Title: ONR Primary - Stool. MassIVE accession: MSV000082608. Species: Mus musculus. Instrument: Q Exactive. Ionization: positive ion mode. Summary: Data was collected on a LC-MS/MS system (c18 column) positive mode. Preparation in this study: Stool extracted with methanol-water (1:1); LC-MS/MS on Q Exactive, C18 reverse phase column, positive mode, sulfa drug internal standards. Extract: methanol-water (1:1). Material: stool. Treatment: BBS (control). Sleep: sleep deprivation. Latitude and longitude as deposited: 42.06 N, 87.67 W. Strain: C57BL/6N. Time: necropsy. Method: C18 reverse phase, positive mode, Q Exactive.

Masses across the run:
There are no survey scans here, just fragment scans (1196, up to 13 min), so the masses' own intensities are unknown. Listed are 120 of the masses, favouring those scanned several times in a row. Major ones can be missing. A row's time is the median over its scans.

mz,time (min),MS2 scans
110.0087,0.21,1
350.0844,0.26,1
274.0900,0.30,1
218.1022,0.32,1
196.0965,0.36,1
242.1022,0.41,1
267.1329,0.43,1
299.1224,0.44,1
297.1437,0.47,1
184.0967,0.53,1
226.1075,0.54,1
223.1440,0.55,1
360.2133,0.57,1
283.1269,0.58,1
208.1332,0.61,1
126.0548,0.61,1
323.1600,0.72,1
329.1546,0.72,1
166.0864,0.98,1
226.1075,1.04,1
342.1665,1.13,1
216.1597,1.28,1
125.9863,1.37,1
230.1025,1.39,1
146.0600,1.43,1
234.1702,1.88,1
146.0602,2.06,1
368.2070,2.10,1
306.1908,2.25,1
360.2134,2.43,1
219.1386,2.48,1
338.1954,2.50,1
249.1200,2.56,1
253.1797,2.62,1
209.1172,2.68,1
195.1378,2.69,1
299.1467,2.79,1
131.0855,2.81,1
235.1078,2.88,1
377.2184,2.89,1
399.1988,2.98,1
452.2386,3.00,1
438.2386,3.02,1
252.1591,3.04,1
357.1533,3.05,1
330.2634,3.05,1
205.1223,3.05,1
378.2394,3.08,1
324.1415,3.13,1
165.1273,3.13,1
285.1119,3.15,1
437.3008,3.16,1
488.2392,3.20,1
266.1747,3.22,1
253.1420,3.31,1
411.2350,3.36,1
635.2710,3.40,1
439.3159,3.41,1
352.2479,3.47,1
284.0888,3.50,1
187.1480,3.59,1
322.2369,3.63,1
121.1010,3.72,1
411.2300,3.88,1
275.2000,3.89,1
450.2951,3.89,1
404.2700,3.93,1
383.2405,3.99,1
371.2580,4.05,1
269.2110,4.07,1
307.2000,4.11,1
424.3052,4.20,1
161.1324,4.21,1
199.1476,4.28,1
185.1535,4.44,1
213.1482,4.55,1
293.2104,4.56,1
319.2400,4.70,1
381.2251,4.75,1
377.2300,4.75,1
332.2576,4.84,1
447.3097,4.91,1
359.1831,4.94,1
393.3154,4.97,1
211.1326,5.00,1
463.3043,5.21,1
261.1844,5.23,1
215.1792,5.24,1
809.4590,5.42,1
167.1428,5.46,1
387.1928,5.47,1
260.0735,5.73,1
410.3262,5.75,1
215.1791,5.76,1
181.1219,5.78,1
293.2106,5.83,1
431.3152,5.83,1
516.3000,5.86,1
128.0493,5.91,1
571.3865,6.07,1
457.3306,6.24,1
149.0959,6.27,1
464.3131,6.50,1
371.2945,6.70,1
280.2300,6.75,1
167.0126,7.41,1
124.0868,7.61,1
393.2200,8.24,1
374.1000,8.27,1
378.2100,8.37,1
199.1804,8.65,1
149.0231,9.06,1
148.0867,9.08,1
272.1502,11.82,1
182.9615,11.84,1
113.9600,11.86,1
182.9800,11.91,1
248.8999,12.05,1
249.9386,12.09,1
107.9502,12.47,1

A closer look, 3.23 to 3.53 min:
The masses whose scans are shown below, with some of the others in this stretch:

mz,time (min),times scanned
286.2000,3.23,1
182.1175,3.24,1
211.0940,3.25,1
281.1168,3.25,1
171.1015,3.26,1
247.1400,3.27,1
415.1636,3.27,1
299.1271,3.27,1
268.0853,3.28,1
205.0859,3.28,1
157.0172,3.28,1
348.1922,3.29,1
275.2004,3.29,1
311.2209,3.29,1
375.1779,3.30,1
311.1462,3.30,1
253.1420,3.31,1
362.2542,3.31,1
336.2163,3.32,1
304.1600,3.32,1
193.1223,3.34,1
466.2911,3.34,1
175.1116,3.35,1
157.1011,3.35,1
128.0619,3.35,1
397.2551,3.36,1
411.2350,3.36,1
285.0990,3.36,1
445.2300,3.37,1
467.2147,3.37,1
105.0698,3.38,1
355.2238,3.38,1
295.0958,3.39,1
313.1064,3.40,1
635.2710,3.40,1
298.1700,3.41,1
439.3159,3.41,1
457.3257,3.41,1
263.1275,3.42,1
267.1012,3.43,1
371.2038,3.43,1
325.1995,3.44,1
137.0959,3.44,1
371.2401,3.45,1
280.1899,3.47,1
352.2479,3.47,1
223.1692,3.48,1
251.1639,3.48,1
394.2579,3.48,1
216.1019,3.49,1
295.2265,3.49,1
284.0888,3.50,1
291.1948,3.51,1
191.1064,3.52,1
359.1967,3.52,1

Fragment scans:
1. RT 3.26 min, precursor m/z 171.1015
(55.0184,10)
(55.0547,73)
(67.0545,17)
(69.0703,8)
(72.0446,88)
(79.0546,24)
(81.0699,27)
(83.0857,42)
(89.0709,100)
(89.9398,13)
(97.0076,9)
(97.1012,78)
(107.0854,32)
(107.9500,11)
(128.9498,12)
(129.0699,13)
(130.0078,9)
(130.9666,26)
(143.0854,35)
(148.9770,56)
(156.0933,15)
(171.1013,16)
Ion formula C9H15O3+; adduct and structure open. This scan alone may not settle the call.

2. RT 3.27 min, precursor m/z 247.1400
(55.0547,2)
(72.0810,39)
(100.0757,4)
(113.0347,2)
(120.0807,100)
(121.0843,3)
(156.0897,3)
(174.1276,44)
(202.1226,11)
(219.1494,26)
Small ions: 174.1276 C12H16N+, 120.0807 C8H10N+, 72.0810 C4H10N+. Commonly read as 120.0807 (phenylalanine immonium), though other structures fit. Formula: undetermined. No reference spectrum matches.

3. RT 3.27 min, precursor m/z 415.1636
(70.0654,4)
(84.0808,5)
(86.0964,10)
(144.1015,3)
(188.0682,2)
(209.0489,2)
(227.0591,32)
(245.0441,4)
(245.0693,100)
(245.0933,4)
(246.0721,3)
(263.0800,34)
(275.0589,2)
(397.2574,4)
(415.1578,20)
Small ions: 86.0964 C5H12N+. Formula candidates: C17H27N4O6S+, score 0.19. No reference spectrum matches.

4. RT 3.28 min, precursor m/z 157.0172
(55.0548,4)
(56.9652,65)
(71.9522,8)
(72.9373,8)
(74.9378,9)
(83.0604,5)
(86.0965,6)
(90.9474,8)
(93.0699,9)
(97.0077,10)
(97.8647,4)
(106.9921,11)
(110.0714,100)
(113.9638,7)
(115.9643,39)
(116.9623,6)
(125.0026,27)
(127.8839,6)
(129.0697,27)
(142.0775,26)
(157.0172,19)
Reads as inorganic or metal-containing ion. This scan alone may not settle the call.

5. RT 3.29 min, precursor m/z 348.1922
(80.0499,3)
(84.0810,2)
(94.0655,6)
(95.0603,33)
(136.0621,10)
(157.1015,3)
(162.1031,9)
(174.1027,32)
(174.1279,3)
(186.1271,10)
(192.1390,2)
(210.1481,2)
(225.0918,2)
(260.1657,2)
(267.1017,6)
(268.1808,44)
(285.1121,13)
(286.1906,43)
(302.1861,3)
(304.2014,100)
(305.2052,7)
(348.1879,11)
Small ions: 95.0603 C5H7N2+, 94.0655 C6H8N+. Formula candidates: C18H26N3O4+, score 0.28. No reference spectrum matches.

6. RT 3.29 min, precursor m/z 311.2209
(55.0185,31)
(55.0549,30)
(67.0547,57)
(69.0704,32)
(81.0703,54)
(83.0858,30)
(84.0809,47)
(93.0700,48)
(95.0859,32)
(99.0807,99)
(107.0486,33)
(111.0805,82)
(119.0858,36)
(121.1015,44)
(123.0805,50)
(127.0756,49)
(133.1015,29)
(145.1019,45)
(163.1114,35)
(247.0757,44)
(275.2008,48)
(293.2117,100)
Mass differences fit H2O to 293.2117, 2 H2O to 275.2008. Small ions: 163.1114 C11H15O+, 133.1015 C10H13+, 127.0756 C7H11O2+, 123.0805 C8H11O+, 121.1015 C9H13+, 119.0858 C9H11+, 111.0805 C7H11O+, 99.0807 C6H11O+, 95.0859 C7H11+, 93.0700 C7H9+, 84.0809 C5H10N+, 83.0858 C6H11+, 81.0703 C6H9+, 69.0704 C5H9+, 67.0547 C5H7+, 55.0185 C3H3O+. Commonly read as 84.0809 (lysine or pipecolate immonium), though other structures fit. Formula: undetermined. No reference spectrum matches.

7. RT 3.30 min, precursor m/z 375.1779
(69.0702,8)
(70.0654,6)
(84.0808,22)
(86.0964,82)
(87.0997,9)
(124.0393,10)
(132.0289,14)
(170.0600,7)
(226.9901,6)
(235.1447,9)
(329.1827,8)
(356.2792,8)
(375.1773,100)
Small ions: 124.0393 C6H6NO2+, 86.0964 C5H12N+, 84.0808 C5H10N+, 70.0654 C4H8N+, 69.0702 C5H9+. Commonly read as 86.0964 (leucine or isoleucine immonium), 84.0808 (lysine or pipecolate immonium), though other structures fit. Formula: undetermined. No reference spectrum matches.

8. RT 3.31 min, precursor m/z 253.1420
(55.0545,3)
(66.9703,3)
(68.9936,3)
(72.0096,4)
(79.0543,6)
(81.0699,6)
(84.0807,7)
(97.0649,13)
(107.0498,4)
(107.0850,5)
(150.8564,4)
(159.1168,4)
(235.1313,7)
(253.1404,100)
Mass differences fit H2O to 235.1313, C6H10O4 to 107.0850. Small ions: 159.1168 C12H15+, 107.0850 C8H11+, 97.0649 C6H9O+, 84.0807 C5H10N+, 81.0699 C6H9+, 79.0543 C6H7+, 55.0545 C4H7+. Commonly read as 84.0807 (lysine or pipecolate immonium), though other structures fit. Formula: undetermined. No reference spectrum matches.

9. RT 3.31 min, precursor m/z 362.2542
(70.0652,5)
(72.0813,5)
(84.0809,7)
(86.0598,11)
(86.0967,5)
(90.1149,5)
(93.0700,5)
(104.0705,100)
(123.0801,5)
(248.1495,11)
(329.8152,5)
Small ions: 123.0801 C8H11O+, 104.0705 C4H10NO2+, 93.0700 C7H9+, 86.0967 C5H12N+, 86.0598 C4H8NO+, 84.0809 C5H10N+, 72.0813 C4H10N+, 70.0652 C4H8N+. Formula candidates: C18H36NO6+, score 0.46. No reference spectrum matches.

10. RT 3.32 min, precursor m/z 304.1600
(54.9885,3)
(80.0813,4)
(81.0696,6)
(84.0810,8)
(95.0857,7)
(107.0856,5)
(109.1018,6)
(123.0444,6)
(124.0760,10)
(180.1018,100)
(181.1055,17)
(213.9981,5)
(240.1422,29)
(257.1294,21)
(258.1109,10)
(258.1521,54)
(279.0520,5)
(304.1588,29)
Small ions: 95.0857 C7H11+, 84.0810 C5H10N+, 81.0696 C6H9+. Formula: undetermined. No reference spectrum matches.

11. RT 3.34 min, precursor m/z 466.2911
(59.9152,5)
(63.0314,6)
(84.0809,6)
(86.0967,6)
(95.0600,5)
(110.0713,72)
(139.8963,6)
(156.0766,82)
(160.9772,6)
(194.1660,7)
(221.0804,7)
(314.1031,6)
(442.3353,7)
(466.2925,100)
Ion formula probably C24H40N3O6+.
Peaks: m/z 84.0809 C5H10N+; m/z 86.0967 C5H12N+; m/z 95.0600 C5H7N2+; m/z 110.0713 C5H8N3+; m/z 156.0766 C6H10N3O2+; m/z 221.0804 C12H13O4+; m/z 466.2925 C24H40N3O6+ (precursor)

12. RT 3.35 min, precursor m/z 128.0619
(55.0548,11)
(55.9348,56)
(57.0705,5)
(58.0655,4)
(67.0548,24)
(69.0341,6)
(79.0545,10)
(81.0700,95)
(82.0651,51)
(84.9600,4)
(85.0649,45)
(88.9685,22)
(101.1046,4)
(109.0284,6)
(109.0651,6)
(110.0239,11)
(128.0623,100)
Small ions: 79.0545 C6H7+, 67.0548 C5H7+. Formula: undetermined. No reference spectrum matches.

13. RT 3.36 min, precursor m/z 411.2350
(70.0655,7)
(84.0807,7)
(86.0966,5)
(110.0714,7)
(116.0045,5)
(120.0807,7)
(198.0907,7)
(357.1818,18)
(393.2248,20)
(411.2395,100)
Mass differences fit H2O to 393.2248. Small ions: 120.0807 C8H10N+, 110.0714 C5H8N3+, 86.0966 C5H12N+, 84.0807 C5H10N+, 70.0655 C4H8N+. Commonly read as 120.0807 (phenylalanine immonium), 110.0714 (histidine immonium), 86.0966 (leucine or isoleucine immonium), though other structures fit. Formula: undetermined. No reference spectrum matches.

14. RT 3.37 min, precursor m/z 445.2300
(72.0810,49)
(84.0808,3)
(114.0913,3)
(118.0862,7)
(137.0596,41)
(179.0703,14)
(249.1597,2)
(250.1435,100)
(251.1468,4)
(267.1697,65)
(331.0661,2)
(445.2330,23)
[M+H]+ of C24H32N2O6; best candidate, uncertain: JBIR-94, COc1cc(CCC(=O)NCCCCNC(=O)CCc2ccc(O)c(OC)c2)ccc1O.
Candidates for C24H32N2O6 [M+H]+, with the chance of each: JBIR-94, COc1cc(CCC(=O)NCCCCNC(=O)CCc2ccc(O)c(OC)c2)ccc1O: 70%; something else: 30%
Peaks: m/z 72.0810 C4H10N+; m/z 118.0862 C5H12NO2+; m/z 137.0596 C8H9O2+; m/z 179.0703 C10H11O3+; m/z 250.1435 C14H20NO3+; m/z 267.1697 C14H23N2O3+; m/z 445.2330 C24H33N2O6+ (precursor)

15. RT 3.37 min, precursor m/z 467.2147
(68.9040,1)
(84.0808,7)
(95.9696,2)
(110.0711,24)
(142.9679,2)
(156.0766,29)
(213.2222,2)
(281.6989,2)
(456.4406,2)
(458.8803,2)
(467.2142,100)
Ion formula C24H32N2NaO6+; adduct and structure open. Likely class: Phenols. Another ion of the same compound would help confirm this.
Peaks: m/z 84.0808 C5H10N+; m/z 467.2142 C24H32N2NaO6+ (precursor)

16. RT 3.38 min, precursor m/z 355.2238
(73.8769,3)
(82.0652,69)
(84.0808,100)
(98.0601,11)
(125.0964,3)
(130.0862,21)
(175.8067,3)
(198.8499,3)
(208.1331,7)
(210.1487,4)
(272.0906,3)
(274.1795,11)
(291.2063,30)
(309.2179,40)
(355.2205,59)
Ion formula probably C18H31N2O5+. This scan alone may not settle the call.
Peaks: m/z 82.0652 C5H8N+; m/z 84.0808 C5H10N+; m/z 98.0601 C5H8NO+; m/z 130.0862 C6H12NO2+; m/z 208.1331 C12H18NO2+; m/z 210.1487 C12H20NO2+; m/z 274.1795 C17H24NO2+; m/z 291.2063 C17H27N2O2+ (CH2O2 + H2O lost); m/z 309.2179 C17H29N2O3+ (CH2O2 lost); m/z 355.2205 C18H31N2O5+ (precursor)

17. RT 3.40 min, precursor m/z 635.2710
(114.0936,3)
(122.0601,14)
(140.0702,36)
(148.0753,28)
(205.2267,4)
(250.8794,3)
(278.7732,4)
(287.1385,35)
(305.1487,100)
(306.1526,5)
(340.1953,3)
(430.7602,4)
Likely formula C33H38N4O9 ([M+H]+, ion C33H39N4O9+). This scan alone may not settle the call.
Peaks: m/z 122.0601 C7H8NO+; m/z 140.0702 C7H10NO2+; m/z 148.0753 C9H10NO+; m/z 287.1385 C16H19N2O3+; m/z 305.1487 C16H21N2O4+

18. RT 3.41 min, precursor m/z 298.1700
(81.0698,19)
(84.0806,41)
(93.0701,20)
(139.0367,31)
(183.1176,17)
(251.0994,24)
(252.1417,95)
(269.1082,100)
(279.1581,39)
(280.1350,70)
Small ions: 93.0701 C7H9+, 84.0806 C5H10N+, 81.0698 C6H9+. Commonly read as 84.0806 (lysine or pipecolate immonium), though other structures fit. Formula: undetermined. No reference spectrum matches.

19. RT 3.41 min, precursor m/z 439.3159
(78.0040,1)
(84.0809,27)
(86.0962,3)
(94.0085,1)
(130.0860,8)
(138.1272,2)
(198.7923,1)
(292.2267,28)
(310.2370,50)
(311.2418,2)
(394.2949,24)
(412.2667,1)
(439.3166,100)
Ion formula probably C24H43N2O5+. This scan alone may not settle the call.
Peaks: m/z 84.0809 C5H10N+; m/z 86.0962 C5H12N+; m/z 130.0860 C6H12NO2+; m/z 138.1272 C9H16N+; m/z 292.2267 C18H30NO2+; m/z 310.2370 C18H32NO3+; m/z 394.2949 C23H40NO4+ (CH3NO lost); m/z 439.3166 C24H43N2O5+ (precursor)

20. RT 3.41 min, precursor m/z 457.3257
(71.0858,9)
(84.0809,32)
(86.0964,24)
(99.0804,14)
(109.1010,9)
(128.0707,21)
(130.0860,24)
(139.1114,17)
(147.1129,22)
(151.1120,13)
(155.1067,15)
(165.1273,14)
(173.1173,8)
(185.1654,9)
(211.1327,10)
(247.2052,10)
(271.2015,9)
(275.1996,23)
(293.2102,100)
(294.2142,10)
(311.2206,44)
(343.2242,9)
Ion formula probably C24H45N2O6+. This scan alone may not settle the call.
Peaks: m/z 71.0858 C5H11+; m/z 84.0809 C5H10N+; m/z 86.0964 C5H12N+; m/z 99.0804 C6H11O+; m/z 109.1010 C8H13+; m/z 128.0707 C6H10NO2+; m/z 130.0860 C6H12NO2+; m/z 139.1114 C9H15O+; m/z 147.1129 C6H15N2O2+; m/z 151.1120 C10H15O+; m/z 155.1067 C9H15O2+; m/z 165.1273 C11H17O+; m/z 173.1173 C9H17O3+; m/z 185.1654 C10H21N2O+; m/z 211.1327 C12H19O3+; m/z 247.2052 C17H27O+; m/z 271.2015 C14H27N2O3+; m/z 293.2102 C18H29O3+; m/z 311.2206 C18H31O4+

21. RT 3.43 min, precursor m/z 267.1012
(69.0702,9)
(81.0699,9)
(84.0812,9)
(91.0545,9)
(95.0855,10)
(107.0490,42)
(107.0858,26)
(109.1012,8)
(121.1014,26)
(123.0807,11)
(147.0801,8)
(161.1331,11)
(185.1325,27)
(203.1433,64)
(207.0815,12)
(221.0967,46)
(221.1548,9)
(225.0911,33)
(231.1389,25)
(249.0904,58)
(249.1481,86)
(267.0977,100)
Mass differences fit H2O to 249.0904, C2H2O to 225.0911, CH2O2 to 221.0967, C2H4O2 to 207.0815. Small ions: 123.0807 C8H11O+, 121.1014 C9H13+, 109.1012 C8H13+, 107.0858 C8H11+, 107.0490 C7H7O+, 95.0855 C7H11+, 91.0545 C7H7+, 84.0812 C5H10N+, 81.0699 C6H9+, 69.0702 C5H9+. Formula: undetermined. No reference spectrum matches.

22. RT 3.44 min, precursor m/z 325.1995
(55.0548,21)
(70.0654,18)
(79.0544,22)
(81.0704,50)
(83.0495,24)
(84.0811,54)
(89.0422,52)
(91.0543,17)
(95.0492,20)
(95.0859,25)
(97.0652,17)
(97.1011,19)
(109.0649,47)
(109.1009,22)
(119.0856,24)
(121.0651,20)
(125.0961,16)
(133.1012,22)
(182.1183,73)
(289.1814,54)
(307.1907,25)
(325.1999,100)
Small ions: 133.1012 C10H13+, 125.0961 C8H13O+, 121.0651 C8H9O+, 119.0856 C9H11+, 109.1009 C8H13+, 109.0649 C7H9O+, 97.1011 C7H13+, 97.0652 C6H9O+, 95.0859 C7H11+, 95.0492 C6H7O+, 91.0543 C7H7+, 84.0811 C5H10N+, 83.0495 C5H7O+, 81.0704 C6H9+, 79.0544 C6H7+, 70.0654 C4H8N+, 55.0548 C4H7+. Commonly read as 91.0543 (benzyl or tropylium), 84.0811 (lysine or pipecolate immonium), 70.0654 (proline immonium), though other structures fit. Formula: undetermined. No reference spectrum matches.

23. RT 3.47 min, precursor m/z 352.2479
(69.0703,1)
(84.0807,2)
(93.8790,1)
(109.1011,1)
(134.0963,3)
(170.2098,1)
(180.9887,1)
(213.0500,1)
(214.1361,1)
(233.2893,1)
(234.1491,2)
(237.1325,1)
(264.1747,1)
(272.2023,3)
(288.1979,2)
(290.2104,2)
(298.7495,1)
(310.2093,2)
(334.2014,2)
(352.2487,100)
Ion formula probably C20H34NO4+.

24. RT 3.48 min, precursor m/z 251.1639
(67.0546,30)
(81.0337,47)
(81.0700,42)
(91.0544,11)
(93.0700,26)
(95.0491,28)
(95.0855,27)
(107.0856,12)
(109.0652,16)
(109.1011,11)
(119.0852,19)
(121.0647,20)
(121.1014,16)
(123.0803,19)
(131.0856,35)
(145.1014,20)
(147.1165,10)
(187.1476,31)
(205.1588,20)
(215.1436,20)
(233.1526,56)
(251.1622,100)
Mass differences fit H2O to 233.1526, 2 H2O to 215.1436, CH2O2 to 205.1588, CH2O2 + H2O to 187.1476. Small ions: 147.1165 C11H15+, 145.1014 C11H13+, 131.0856 C10H11+, 123.0803 C8H11O+, 121.1014 C9H13+, 121.0647 C8H9O+, 119.0852 C9H11+, 109.1011 C8H13+, 109.0652 C7H9O+, 107.0856 C8H11+, 95.0855 C7H11+, 95.0491 C6H7O+, 93.0700 C7H9+, 91.0544 C7H7+, 81.0700 C6H9+, 81.0337 C5H5O+, 67.0546 C5H7+. Commonly read as 91.0544 (benzyl or tropylium), though other structures fit. Formula: undetermined. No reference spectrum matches.

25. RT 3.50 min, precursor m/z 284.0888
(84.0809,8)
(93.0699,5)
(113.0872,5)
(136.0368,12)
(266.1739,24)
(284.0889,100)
Ion formula probably C14H15NNaO4+.

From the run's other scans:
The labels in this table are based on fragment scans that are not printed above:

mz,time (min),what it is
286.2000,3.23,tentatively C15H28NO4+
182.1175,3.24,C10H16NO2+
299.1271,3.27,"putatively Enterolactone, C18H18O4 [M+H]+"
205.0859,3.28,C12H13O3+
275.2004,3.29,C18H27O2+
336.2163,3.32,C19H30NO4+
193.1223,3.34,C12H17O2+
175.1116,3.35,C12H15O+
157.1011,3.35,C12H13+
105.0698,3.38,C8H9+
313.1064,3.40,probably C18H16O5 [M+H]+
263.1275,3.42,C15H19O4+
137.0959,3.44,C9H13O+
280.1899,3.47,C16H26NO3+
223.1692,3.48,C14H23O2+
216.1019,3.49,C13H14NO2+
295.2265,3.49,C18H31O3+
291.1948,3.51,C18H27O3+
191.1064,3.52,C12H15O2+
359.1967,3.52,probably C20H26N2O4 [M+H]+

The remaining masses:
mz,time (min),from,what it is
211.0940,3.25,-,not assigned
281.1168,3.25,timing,probably [M+H-H2O]+ of the molecule that gives 299.1271 (putatively Enterolactone)
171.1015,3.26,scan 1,probably C9H15O3+
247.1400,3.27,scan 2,not assigned
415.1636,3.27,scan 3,not assigned
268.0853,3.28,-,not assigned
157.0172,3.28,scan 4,probably an inorganic or metal-containing ion
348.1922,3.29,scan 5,not assigned
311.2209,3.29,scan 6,not assigned
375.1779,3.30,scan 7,not assigned
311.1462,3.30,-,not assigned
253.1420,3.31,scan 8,not assigned
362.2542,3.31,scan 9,not assigned
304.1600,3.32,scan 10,not assigned
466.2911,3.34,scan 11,tentatively C24H40N3O6+
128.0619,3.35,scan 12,not assigned
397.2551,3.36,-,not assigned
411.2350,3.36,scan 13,not assigned
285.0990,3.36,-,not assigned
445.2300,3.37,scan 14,"tentatively JBIR-94, C24H32N2O6 [M+H]+"
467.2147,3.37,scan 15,probably C24H32N2NaO6+
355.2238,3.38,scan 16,tentatively C18H31N2O5+
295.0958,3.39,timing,probably [M+H-H2O]+ of the molecule that gives 313.1064 (C18H16O5)
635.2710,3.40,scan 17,probably C33H38N4O9 [M+H]+
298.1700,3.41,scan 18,not assigned
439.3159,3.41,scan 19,tentatively C24H43N2O5+
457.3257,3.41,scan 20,tentatively C24H45N2O6+
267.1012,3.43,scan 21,not assigned
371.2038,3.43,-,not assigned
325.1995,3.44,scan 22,not assigned
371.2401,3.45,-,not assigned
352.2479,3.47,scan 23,tentatively C20H34NO4+
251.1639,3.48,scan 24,not assigned
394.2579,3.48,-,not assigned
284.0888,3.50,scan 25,tentatively C14H15NNaO4+

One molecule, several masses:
- At 3.27 min, 2 masses probably come from one molecule, putatively Enterolactone (C18H18O4): 299.1271 [M+H]+ and 281.1168 [M+H-H2O]+.
- At 3.40 min, 2 masses probably come from one molecule, C18H16O5: 313.1064 [M+H]+ and 295.0958 [M+H-H2O]+.